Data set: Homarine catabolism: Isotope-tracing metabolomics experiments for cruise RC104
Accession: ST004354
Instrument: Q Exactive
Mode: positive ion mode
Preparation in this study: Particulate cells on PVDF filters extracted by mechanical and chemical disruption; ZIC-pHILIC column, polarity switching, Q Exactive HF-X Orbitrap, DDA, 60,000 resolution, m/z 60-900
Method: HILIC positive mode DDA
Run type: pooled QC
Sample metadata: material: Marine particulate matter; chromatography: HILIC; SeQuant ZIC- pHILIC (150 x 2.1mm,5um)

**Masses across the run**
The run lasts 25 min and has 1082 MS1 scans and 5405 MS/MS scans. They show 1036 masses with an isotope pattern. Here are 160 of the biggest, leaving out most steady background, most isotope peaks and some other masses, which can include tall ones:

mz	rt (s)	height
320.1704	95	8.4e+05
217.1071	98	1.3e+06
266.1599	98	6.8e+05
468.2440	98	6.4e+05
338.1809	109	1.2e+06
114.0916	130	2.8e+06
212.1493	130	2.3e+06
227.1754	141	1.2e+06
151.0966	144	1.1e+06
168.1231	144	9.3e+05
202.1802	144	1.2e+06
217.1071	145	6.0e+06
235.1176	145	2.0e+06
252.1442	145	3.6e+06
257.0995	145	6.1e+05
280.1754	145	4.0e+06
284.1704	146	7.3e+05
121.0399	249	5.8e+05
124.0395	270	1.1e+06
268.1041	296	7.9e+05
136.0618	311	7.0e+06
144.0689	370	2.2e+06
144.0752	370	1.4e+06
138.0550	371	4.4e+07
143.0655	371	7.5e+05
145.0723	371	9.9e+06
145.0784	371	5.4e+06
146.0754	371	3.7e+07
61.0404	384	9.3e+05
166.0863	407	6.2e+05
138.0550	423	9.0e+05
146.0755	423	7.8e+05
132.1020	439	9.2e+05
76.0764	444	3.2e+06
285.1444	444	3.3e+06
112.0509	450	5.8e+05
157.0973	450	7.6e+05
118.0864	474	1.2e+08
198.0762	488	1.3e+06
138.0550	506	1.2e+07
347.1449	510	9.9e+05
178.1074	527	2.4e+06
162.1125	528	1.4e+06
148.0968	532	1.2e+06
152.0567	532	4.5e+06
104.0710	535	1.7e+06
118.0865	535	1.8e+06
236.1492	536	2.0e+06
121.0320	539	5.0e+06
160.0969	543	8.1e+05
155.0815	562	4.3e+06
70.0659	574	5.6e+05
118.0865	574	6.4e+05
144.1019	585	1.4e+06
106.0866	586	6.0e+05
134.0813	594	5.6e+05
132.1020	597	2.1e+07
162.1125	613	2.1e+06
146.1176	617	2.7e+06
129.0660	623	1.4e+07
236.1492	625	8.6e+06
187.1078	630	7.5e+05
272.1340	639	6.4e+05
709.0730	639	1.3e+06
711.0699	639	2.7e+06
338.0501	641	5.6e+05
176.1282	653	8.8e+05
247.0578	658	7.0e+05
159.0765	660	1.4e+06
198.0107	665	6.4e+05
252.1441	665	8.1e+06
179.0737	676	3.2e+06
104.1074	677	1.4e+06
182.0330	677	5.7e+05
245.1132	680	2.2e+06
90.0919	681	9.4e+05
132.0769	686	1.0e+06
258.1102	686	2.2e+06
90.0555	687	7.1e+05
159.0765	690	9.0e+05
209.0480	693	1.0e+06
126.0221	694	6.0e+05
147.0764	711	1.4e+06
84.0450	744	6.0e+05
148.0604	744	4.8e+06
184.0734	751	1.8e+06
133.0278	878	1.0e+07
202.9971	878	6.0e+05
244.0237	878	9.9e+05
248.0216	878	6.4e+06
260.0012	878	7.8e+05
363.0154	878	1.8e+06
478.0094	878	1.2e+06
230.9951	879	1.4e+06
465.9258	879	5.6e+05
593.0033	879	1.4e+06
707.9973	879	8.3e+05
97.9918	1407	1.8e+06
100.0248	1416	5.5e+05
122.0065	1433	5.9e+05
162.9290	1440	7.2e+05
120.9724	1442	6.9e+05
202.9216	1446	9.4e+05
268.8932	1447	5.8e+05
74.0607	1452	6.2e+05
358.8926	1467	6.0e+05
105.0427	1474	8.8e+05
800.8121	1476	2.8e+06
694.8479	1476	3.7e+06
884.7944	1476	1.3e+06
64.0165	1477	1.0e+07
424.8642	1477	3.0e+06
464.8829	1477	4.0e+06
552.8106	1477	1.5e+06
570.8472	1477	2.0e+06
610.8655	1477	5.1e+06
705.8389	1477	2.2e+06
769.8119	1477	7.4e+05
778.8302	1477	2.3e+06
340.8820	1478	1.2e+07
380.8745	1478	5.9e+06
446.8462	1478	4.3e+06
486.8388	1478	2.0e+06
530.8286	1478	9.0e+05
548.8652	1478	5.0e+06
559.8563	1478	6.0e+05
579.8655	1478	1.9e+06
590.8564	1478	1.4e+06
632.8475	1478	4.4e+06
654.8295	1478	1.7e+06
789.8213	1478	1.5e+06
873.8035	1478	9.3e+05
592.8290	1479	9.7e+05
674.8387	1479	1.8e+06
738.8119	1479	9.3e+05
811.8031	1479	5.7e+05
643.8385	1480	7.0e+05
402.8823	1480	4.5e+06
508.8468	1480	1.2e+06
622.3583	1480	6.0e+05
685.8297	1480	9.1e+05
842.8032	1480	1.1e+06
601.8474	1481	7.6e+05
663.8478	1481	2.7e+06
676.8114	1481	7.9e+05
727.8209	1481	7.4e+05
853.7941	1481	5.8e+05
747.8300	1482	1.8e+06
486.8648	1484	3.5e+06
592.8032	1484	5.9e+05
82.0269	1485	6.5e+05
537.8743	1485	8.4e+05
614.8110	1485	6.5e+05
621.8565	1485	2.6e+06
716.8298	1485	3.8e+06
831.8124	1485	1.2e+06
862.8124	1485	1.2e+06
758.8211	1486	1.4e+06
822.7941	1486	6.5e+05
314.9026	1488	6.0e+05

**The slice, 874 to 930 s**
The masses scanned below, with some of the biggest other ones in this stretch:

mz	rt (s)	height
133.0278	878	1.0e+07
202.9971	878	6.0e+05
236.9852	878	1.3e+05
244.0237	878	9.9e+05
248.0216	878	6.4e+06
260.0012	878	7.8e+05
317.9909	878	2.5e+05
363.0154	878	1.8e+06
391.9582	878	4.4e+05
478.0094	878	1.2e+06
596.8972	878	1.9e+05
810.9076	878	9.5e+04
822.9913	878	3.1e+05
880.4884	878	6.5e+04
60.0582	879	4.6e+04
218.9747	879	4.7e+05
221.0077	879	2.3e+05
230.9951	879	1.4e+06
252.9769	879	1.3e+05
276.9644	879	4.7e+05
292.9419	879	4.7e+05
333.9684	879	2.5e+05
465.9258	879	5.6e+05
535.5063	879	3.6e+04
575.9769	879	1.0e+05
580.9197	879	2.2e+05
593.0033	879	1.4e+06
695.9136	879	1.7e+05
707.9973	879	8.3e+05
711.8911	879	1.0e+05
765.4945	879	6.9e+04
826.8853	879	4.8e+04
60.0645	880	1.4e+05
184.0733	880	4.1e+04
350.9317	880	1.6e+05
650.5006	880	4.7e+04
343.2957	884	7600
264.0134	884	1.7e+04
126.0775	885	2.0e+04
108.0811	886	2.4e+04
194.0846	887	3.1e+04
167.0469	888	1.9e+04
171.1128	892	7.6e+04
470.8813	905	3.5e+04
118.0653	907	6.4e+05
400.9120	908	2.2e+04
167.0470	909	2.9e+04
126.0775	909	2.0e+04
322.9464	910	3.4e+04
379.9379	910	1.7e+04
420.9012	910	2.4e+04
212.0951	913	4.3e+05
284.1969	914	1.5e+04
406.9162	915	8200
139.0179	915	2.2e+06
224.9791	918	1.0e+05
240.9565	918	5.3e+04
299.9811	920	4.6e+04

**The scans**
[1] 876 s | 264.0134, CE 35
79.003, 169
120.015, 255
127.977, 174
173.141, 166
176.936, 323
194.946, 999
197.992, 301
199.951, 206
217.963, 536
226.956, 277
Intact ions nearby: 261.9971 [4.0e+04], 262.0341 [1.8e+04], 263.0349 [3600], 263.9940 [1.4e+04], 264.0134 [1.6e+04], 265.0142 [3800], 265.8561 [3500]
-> Likely inorganic or metal-containing ion.

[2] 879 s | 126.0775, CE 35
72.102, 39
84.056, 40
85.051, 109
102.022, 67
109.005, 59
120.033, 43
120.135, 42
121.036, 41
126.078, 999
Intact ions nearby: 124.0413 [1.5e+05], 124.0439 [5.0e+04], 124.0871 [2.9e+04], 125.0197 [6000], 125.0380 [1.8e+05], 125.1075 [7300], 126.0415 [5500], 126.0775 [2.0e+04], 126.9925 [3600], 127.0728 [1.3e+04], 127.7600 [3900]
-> Tentative composition C4H8N5+.

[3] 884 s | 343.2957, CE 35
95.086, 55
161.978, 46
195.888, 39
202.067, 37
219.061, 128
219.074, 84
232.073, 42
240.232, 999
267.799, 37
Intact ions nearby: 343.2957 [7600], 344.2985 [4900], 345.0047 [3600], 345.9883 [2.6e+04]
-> Small ions: 95.086 C7H11+.

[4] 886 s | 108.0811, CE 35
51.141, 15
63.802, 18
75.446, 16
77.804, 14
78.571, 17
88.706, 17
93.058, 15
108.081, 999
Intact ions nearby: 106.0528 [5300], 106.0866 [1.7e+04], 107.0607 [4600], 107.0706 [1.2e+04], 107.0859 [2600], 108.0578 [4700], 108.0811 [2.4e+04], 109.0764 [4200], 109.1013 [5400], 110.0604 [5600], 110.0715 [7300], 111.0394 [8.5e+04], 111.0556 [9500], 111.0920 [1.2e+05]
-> Tentative composition C7H10N+. May be an in-source fragment.

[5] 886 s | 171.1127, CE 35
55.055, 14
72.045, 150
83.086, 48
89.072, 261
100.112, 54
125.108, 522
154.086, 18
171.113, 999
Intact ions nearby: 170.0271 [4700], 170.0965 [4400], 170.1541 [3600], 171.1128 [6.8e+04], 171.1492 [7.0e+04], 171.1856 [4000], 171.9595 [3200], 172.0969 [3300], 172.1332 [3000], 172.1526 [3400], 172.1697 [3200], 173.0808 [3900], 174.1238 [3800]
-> C8H15N2O2+; most likely C8H14N2O2 as [M+H]+. No structure assigned. Class: Carboxylic acids and derivatives. The spectrum may be mixed.
Fragment ions:
171.113 C8H15N2O2+ (precursor)
125.108 C7H13N2+ (CH2O2 lost)
100.112 C6H14N+ (C2HNO2 lost)
89.072 C3H9N2O+ (C5H6O lost)
83.086 C6H11+ (C2H4N2O2 lost)
72.045 C3H6NO+ (C5H9NO lost)

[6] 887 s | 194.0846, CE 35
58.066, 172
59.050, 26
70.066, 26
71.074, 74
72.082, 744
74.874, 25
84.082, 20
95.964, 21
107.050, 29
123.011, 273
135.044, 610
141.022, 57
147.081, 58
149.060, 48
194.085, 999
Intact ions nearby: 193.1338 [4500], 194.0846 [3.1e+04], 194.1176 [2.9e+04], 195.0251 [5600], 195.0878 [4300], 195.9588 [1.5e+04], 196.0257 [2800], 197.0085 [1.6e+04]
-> Tentative composition C7H16NO3S+.
Fragment ions:
194.085 C7H16NO3S+ (precursor)
123.011 C3H7O3S+ (C4H9N lost)
72.082 C4H10N+
58.066 C3H8N+

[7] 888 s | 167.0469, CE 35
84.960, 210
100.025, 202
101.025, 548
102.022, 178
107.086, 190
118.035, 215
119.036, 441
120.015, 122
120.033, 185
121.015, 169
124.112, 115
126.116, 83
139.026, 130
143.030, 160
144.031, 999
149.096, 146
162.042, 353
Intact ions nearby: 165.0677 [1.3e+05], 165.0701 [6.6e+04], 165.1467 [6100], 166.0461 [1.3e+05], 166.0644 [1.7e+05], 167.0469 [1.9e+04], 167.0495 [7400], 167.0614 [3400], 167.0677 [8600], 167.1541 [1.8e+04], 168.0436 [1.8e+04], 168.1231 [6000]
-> Tentative composition C5H12O4P+. Another ion of the same compound would help confirm this. The spectrum may be mixed.

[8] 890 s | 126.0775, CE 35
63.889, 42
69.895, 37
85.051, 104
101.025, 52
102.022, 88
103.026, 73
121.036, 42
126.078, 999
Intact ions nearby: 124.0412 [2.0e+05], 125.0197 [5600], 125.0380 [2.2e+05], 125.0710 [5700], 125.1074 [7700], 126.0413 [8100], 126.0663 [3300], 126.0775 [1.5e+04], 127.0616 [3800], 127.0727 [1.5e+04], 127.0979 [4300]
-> Composition C4H8N5+; not identified further. A better scan would help confirm this. The spectrum may be mixed.

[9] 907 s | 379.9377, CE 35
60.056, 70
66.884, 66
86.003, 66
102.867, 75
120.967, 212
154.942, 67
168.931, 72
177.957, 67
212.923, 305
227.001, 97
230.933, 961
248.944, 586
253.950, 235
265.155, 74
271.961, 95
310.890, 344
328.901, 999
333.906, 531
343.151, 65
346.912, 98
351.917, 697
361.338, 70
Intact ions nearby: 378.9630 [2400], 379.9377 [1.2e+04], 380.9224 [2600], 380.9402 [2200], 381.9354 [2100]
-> Likely inorganic or metal-containing ion.

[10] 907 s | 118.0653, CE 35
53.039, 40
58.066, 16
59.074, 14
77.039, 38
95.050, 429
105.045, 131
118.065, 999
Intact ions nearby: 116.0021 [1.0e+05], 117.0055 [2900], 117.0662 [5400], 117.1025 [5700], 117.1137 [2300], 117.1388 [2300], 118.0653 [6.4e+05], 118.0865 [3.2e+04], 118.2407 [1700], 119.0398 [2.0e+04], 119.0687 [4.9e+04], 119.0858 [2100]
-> Tentative composition C8H8N+.

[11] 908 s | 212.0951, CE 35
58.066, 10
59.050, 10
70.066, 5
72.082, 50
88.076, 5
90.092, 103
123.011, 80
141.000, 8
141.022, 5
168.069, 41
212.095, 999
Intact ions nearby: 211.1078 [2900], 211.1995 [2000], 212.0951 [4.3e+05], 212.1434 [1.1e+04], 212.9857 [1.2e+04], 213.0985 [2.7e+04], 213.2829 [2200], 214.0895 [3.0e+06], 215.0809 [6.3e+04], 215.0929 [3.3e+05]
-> Composition C7H18NO4S+; not identified further.
Fragment ions:
212.095 C7H18NO4S+ (precursor)
168.069 C5H14NO3S+ (C2H4O lost)
141.022 C3H9O4S+ (C4H9N lost)
123.011 C3H7O3S+ (C4H11NO lost)
90.092 C4H12NO+
88.076 C4H10NO+
72.082 C4H10N+
70.066 C4H8N+
59.050 C3H7O+
58.066 C3H8N+

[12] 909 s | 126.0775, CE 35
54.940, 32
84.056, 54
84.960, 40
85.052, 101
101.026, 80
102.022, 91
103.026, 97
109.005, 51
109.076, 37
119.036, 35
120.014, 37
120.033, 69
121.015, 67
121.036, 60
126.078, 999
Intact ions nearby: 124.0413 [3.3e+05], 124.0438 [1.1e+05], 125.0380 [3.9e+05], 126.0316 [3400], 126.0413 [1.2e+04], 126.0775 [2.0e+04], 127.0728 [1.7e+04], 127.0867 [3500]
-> Composition C4H8N5+; not identified further.

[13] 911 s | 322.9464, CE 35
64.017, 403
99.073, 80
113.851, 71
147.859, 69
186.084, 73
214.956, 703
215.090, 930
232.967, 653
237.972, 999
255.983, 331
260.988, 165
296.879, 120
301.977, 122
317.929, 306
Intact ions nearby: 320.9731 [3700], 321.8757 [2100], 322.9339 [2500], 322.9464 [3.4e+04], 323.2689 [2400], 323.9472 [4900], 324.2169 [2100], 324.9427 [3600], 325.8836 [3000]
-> Likely inorganic or metal-containing ion.

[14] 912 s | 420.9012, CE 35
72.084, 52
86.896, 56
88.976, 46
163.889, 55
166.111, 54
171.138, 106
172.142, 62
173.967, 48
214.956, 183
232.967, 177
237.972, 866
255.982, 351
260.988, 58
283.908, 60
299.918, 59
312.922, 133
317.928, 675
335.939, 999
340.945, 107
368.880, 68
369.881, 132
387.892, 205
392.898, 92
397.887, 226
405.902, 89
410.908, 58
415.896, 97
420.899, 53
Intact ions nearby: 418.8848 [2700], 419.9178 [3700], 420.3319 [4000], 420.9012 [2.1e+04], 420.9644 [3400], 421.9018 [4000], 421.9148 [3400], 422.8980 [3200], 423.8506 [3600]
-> Likely inorganic or metal-containing ion.

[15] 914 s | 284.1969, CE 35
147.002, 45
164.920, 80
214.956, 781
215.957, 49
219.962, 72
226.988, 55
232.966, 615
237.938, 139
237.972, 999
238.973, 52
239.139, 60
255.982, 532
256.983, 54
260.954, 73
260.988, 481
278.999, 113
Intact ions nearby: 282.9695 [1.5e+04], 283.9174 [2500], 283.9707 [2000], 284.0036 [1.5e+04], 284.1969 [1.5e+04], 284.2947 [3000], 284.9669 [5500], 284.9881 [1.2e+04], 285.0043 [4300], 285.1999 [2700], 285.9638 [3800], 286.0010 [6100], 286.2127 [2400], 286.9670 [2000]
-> Likely inorganic or metal-containing ion. The spectrum may be mixed.

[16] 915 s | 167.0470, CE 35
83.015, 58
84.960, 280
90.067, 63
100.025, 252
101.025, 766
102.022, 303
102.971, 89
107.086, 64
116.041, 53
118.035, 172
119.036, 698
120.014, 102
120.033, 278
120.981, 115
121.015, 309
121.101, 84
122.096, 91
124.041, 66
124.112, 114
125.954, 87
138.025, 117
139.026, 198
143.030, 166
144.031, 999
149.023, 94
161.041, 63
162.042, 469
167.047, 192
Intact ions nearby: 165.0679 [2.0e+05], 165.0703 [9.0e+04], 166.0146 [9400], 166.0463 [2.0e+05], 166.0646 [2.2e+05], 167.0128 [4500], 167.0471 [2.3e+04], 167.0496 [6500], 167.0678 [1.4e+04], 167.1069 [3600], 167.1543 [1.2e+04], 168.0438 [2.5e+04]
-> No annotation. The spectrum may be mixed.

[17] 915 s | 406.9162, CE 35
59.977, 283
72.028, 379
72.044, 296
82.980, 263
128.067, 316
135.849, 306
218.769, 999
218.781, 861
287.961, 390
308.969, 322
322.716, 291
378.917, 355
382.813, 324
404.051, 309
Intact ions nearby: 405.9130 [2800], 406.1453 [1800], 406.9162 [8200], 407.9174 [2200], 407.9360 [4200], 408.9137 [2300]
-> Likely inorganic or metal-containing ion.

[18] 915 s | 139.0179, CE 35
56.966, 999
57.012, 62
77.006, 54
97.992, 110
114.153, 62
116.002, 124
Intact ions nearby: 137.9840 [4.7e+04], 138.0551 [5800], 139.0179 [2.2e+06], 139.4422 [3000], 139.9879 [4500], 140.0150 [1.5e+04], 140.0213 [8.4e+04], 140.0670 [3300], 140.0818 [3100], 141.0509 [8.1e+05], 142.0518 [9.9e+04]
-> Reads as calcium adduct ion (CaC4H7N2O+). A better scan would help confirm this.

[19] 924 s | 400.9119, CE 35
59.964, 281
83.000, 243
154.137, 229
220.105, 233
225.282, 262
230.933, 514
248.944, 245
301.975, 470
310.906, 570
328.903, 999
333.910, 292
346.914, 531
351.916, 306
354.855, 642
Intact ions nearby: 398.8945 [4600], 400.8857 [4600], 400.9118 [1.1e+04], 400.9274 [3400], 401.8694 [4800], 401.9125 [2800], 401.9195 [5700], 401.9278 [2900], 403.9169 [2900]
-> Likely inorganic or metal-containing ion.

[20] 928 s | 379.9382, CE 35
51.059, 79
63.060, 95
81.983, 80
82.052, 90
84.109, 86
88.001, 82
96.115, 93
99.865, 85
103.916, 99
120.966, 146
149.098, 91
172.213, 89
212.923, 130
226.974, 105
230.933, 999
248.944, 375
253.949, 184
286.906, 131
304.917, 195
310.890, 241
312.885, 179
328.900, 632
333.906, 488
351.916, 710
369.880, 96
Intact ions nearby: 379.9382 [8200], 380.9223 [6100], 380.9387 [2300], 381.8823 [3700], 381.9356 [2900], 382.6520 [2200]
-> Likely inorganic or metal-containing ion.

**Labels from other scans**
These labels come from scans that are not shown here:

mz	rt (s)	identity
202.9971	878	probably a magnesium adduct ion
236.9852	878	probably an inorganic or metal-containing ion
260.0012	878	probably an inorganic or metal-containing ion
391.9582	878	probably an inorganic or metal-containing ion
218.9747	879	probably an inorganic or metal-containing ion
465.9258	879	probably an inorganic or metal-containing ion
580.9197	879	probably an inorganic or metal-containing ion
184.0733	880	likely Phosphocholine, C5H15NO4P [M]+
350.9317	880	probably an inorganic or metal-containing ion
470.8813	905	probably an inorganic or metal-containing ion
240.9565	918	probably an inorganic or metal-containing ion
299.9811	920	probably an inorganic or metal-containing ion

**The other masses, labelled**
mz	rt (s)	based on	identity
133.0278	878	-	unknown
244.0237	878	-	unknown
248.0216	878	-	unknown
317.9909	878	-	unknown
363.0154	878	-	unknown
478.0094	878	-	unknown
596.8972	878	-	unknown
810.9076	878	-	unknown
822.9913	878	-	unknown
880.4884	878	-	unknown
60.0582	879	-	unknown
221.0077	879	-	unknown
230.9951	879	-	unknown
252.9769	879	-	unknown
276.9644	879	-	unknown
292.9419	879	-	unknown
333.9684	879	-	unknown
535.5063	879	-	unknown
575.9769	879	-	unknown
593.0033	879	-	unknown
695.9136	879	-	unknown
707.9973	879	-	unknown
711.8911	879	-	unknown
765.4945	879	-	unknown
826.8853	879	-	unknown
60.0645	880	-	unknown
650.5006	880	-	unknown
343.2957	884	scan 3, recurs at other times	unknown (perhaps background, or a peak's tail)
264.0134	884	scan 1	probably an inorganic or metal-containing ion
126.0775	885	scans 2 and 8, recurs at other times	tentatively C4H8N5+ (perhaps background, or a peak's tail)
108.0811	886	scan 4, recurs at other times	tentatively C7H10N+ (perhaps background, or a peak's tail)
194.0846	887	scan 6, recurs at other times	tentatively C7H16NO3S+ (perhaps background, or a peak's tail)
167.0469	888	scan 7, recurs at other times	tentatively C5H12O4P+ (the spectrum may be mixed) (perhaps background, or a peak's tail)
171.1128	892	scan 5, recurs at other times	probably C8H14N2O2 [M+H]+ (the spectrum may be mixed) (perhaps background, or a peak's tail)
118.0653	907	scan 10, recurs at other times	tentatively C8H8N+ (perhaps background, or a peak's tail)
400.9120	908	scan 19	probably an inorganic or metal-containing ion
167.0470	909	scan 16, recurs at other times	unknown (perhaps background, or a peak's tail)
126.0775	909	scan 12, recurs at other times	probably C4H8N5+ (perhaps background, or a peak's tail)
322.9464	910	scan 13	probably an inorganic or metal-containing ion
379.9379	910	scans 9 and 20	probably an inorganic or metal-containing ion
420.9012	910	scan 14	probably an inorganic or metal-containing ion
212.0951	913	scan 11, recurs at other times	C7H18NO4S+ (perhaps background, or a peak's tail)
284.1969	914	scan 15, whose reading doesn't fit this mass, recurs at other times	unknown (perhaps background, or a peak's tail)
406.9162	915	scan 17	probably an inorganic or metal-containing ion
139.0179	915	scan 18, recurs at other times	probably a calcium adduct ion (perhaps background, or a peak's tail)
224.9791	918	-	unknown